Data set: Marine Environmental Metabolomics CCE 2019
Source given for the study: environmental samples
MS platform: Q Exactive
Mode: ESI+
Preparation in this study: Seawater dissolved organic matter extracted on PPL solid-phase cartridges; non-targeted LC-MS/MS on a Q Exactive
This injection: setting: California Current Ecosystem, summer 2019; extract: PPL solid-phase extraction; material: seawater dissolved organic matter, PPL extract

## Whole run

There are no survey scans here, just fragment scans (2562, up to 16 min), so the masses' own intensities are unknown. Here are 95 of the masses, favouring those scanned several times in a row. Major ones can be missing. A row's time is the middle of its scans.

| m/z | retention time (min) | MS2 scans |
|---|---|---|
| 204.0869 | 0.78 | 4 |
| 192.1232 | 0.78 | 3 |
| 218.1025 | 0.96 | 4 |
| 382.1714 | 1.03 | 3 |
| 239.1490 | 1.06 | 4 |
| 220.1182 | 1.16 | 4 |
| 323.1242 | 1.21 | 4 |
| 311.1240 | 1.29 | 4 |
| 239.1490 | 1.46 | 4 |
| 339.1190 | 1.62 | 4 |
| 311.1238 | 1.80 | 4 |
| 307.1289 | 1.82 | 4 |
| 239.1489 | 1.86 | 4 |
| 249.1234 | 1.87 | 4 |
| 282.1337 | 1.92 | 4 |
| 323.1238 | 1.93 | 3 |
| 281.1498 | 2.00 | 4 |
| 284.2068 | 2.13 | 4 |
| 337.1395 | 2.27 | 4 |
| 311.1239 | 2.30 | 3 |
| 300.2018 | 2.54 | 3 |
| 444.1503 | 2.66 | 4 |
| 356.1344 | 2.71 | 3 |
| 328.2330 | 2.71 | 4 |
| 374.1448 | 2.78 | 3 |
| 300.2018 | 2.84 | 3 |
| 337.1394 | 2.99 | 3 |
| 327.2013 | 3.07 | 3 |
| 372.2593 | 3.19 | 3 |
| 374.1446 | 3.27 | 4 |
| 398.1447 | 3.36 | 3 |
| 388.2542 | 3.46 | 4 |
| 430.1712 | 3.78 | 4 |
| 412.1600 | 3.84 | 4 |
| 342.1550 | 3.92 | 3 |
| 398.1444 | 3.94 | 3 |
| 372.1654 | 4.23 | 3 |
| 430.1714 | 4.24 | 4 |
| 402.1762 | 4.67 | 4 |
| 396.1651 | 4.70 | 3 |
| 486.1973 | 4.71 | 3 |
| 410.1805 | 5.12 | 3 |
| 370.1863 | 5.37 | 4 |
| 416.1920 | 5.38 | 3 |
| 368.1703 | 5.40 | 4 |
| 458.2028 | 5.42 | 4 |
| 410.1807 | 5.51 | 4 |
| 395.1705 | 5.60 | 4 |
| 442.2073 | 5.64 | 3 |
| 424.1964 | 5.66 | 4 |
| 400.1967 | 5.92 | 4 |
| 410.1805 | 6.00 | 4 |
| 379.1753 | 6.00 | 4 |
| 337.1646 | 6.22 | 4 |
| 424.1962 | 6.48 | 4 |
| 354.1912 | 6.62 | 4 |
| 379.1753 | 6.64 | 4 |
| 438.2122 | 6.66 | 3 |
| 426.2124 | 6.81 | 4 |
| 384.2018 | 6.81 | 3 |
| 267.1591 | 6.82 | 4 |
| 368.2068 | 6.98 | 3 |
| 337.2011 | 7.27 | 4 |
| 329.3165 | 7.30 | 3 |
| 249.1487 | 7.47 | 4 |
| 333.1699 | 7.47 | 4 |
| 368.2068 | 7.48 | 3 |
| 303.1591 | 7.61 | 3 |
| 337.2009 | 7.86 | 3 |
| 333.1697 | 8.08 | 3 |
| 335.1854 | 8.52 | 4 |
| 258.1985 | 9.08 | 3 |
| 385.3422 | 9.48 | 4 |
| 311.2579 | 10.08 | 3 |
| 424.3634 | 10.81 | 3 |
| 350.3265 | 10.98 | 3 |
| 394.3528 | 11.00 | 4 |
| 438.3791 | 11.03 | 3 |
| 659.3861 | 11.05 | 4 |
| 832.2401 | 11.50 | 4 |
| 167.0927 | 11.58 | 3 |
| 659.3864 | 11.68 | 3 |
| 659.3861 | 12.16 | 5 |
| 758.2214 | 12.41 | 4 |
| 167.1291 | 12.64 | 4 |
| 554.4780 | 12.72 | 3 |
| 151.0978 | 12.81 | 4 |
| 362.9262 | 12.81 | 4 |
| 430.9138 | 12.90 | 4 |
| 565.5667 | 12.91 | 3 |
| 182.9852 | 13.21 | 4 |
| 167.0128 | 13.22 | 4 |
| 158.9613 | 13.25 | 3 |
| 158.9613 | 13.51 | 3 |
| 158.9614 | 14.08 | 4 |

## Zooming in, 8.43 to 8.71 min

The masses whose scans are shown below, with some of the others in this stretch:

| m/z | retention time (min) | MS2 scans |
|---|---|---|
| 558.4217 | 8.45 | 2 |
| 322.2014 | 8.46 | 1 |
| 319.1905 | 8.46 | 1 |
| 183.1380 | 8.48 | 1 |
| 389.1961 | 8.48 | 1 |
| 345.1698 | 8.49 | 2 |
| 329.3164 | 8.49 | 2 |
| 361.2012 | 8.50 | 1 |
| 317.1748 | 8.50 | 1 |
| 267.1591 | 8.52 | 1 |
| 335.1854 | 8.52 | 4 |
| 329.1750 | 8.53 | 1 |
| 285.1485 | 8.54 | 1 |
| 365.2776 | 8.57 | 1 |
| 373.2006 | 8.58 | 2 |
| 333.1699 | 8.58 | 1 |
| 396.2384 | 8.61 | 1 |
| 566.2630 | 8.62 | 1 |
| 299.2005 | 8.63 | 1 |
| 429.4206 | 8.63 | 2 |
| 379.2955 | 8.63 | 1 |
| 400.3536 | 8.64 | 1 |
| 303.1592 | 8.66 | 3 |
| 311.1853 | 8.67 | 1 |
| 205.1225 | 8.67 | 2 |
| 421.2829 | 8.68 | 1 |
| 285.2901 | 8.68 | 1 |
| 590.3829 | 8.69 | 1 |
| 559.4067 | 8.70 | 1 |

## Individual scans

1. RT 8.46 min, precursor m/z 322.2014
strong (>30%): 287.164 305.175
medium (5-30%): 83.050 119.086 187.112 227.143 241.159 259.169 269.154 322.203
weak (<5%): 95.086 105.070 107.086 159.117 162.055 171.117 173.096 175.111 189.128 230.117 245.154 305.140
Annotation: Fragments: 287.164 C18H23O3+, 119.086 C9H11+. Likely formula C18H24O4 ([M+NH4]+, ion C18H28NO4+).
Structure candidates for C18H24O4 [M+NH4]+, most likely first:
CC1=CC(=O)C(C)(CCC(=O)O)C2C3CC4CC12CC4(C)O3: 14%
CC(C=CC1(O)C(C)=C(C2CC2)C(=O)CC1(C)C)=CC(=O)O: 13%
C=CCC1=C(C)C(O)(C=CC(C)=CC(=O)O)C(C)(C)CC1=O: 6%
CC12CCC34CC3(CC(=O)O)C(=O)CCC4C1(C)CCC2=O: 6%
other: 61%

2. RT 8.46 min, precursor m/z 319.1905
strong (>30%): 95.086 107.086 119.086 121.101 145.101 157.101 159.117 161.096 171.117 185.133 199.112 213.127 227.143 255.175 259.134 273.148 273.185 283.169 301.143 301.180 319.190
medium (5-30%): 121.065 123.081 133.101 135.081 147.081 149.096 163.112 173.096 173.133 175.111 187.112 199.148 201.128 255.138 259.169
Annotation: Assigned ions: 301.180 C19H25O3+, 171.117 C13H15+. The ion is C19H27O4+.

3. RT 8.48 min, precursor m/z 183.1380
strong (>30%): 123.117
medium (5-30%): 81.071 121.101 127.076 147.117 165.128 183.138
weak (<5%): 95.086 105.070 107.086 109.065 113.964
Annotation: The ion is C11H19O2+.

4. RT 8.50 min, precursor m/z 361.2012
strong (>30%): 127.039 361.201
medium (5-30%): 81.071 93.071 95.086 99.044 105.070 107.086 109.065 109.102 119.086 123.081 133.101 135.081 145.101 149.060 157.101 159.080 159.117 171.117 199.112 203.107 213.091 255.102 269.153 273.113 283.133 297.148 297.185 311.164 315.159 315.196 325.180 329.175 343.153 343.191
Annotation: Assigned product ions: 343.191 C21H27O4+, 329.175 C20H25O4+, 159.117 C12H15+, 127.039 C6H7O3+, 119.086 C9H11+, 99.044 C5H7O2+. The ion is C21H29O5+.

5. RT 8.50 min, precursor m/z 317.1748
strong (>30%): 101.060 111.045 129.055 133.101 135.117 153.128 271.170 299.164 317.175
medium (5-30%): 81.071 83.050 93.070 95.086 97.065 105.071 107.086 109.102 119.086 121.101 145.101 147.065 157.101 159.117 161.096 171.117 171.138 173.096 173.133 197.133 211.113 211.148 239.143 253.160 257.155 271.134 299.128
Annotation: Fragments: 111.045 C6H7O2+, 101.060 C5H9O2+. The ion is C19H25O4+.

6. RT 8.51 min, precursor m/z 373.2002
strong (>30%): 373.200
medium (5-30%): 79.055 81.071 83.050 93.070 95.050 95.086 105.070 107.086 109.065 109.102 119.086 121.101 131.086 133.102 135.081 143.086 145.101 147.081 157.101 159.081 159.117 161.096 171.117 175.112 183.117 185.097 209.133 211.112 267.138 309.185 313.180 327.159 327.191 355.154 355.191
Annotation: Peaks explained: 355.191 C22H27O4+, 157.101 C12H13+, 119.086 C9H11+, 107.086 C8H11+, 105.070 C8H9+, 93.070 C7H9+. The ion is C22H29O5+.

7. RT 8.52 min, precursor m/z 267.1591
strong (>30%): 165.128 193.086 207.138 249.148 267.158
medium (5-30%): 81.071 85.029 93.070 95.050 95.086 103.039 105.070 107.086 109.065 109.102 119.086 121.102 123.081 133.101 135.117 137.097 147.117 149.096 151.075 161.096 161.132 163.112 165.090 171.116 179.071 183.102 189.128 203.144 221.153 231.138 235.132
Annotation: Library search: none. No confident formula. Precursor loses H2O to 249.148, 2 H2O to 231.138, C2H4O2 to 207.138. Low-mass fragments fit 165.128 C11H17O+, 147.117 C11H15+, 107.086 C8H11+, 103.039 C4H7O3+, 95.050 C6H7O+.

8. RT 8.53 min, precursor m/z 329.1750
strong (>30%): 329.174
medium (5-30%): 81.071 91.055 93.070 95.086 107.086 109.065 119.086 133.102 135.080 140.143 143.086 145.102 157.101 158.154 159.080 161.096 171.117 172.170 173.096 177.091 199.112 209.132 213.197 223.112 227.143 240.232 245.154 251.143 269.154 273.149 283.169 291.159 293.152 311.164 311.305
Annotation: The ion is C20H25O4+.

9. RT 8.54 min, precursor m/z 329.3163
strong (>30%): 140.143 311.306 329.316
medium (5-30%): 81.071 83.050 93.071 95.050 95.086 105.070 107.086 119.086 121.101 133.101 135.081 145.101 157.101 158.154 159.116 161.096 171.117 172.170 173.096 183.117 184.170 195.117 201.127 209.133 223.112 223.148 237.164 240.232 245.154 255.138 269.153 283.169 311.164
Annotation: Assigned ions: 311.306 C19H39N2O+, 172.170 C10H22NO+, 140.143 C9H18N+, 119.086 C9H11+, 107.086 C8H11+, 95.086 C7H11+. Likely formula C19H40N2O2 ([M+H]+, ion C19H41N2O2+).

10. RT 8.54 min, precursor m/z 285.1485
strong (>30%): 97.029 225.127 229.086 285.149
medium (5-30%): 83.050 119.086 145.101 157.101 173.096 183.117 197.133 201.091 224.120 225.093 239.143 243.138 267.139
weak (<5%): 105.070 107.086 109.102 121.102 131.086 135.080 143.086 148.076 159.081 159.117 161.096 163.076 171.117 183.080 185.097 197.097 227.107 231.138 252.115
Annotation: Peaks explained: 225.127 C16H17O+, 97.029 C5H5O2+. The ion is C18H21O3+.

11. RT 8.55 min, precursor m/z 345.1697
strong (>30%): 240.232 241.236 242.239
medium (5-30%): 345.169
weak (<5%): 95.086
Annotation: The ion is C20H25O5+. A better scan would help confirm this. Some main peaks are unassigned, so the spectrum may be mixed.

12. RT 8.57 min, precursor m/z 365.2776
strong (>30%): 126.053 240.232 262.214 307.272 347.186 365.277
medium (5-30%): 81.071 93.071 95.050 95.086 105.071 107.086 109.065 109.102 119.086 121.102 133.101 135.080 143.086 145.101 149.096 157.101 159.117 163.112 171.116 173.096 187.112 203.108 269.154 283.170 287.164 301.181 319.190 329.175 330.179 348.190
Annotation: [M+Na]+ of C19H38N2O3; a weak lead is Lauramidopropyl betaine, CCCCCCCCCCCC(=O)NCCC[N+](C)(C)CC(=O)[O-] or something close to it. A better scan would help confirm this.
Structure candidates for C19H38N2O3 [M+Na]+, most likely first:
Lauramidopropyl betaine, CCCCCCCCCCCC(=O)NCCC[N+](C)(C)CC(=O)[O-]: 33%
other: 67%

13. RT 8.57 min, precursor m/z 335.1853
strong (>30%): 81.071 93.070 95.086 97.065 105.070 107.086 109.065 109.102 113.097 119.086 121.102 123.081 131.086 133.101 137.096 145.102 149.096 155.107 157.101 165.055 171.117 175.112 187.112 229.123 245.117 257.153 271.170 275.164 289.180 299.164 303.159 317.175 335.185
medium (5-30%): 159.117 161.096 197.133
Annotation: Assigned ions: 317.175 C19H25O4+, 155.107 C9H15O2+. The ion is C19H27O5+.

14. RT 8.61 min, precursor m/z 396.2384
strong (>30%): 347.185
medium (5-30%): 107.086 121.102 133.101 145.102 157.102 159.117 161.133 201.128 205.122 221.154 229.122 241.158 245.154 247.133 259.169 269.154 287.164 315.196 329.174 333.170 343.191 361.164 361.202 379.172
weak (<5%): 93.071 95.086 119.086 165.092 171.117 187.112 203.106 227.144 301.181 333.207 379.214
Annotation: Fragments: 347.185 C20H27O5+, 221.154 C14H21O2+. Likely formula C21H30O6 ([M+NH4]+, ion C21H34NO6+).

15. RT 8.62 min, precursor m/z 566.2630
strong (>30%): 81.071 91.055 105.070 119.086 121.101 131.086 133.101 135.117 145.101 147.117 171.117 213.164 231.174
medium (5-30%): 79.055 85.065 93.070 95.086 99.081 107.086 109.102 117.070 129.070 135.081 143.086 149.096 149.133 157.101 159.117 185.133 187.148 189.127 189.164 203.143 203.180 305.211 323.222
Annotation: Fragments: 231.174 C16H23O+, 213.164 C16H21+, 147.117 C11H15+. A weak lead: SQMG 16:4, C25H40O11S, [M+NH4]+.

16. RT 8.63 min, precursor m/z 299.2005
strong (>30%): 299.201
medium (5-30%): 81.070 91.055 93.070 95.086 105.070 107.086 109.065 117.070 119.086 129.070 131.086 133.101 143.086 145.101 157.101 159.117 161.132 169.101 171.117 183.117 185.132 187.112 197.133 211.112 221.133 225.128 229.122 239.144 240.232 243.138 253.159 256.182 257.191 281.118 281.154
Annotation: Peaks explained: 157.101 C12H13+, 143.086 C11H11+, 95.086 C7H11+. The ion is C20H27O2+.

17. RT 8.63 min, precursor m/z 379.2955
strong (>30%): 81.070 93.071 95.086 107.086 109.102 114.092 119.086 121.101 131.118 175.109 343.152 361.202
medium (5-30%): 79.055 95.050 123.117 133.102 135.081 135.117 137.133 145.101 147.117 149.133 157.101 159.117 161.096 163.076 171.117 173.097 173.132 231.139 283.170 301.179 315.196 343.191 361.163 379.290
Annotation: Fragment formulas: 175.109 C7H15N2O3+, 114.092 C6H12NO+, 95.086 C7H11+, 81.070 C6H9+. Likely formula C22H38N2O3 ([M+H]+, ion C22H39N2O3+).

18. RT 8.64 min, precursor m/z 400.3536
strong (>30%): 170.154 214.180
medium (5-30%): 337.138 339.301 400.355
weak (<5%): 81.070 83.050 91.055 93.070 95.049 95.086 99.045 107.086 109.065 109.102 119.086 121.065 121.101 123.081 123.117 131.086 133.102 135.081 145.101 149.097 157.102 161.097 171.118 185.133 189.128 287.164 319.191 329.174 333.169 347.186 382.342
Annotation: Assigned product ions: 339.301 C20H39N2O2+, 214.180 C12H24NO2+, 170.154 C10H20NO+, 119.086 C9H11+, 109.065 C7H9O+, 107.086 C8H11+. Likely formula C22H45N3O3 ([M+H]+, ion C22H46N3O3+).
Structure candidates for C22H45N3O3 [M+H]+, most likely first:
CCCCCCCC(=O)NCCN(CCO)CCNC(=O)CCCCCCC: 25%
other: 75%

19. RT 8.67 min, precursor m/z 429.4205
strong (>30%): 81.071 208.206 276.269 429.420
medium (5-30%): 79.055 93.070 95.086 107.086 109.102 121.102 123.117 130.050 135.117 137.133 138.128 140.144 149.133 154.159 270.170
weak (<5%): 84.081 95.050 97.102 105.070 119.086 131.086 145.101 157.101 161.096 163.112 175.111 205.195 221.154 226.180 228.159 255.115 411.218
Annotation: Fragments: 276.269 C19H34N+, 208.206 C14H26N+, 109.102 C8H13+, 81.071 C6H9+. [M+H]+ of C29H52N2; a weak lead is CC(C)=CCNCCCCN(CC=C(C)C)CC1C(C)=CCC2C(C)(C)CCCC12C or something close to it.
Structure candidates for C29H52N2 [M+H]+, most likely first:
CC(C)=CCNCCCCN(CC=C(C)C)CC1C(C)=CCC2C(C)(C)CCCC12C: 19%
CC(C)=CCCC(C)=CCCC(C)=CCNCCCCNCC=C(C)CCC=C(C)C (in silico): 10%
other: 71%

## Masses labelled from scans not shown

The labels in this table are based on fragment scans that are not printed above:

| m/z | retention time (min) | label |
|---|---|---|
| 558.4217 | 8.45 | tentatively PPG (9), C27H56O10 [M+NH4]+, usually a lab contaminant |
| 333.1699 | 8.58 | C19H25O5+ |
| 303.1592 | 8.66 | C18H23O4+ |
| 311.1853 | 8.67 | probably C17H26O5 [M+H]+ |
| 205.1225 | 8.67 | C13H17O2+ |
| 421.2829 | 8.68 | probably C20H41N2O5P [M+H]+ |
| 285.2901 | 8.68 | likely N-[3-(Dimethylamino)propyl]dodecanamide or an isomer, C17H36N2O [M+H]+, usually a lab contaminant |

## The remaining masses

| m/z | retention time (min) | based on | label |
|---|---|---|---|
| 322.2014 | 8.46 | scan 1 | probably C18H24O4 [M+NH4]+ |
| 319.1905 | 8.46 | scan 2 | C19H27O4+ |
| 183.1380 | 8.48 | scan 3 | C11H19O2+ |
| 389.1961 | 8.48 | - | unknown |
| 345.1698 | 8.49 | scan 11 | probably C20H25O5+ (the spectrum may be mixed) |
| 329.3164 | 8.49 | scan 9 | probably C19H40N2O2 [M+H]+ |
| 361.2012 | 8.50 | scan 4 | C21H29O5+ |
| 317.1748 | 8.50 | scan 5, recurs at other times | C19H25O4+ (perhaps background, or a peak's tail) |
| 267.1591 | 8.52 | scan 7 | unknown |
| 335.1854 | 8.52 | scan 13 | C19H27O5+ |
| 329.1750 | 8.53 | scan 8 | C20H25O4+ |
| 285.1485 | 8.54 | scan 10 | C18H21O3+ |
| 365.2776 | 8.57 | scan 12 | tentatively Lauramidopropyl betaine or an isomer, C19H38N2O3 [M+Na]+, usually a lab contaminant |
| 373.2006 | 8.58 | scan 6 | C22H29O5+ |
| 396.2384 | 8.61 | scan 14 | probably C21H30O6 [M+NH4]+ |
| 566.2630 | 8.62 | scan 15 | tentatively SQMG 16:4, C25H40O11S [M+NH4]+ |
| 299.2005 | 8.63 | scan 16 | C20H27O2+ |
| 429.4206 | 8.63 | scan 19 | tentatively CC(C)=CCNCCCCN(CC=C(C)C)CC1C(C)=CCC2C(C)(C)CCCC12C or an isomer, C29H52N2 [M+H]+ |
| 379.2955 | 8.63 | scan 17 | probably C22H38N2O3 [M+H]+ |
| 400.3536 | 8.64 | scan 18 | probably C22H45N3O3 [M+H]+ |
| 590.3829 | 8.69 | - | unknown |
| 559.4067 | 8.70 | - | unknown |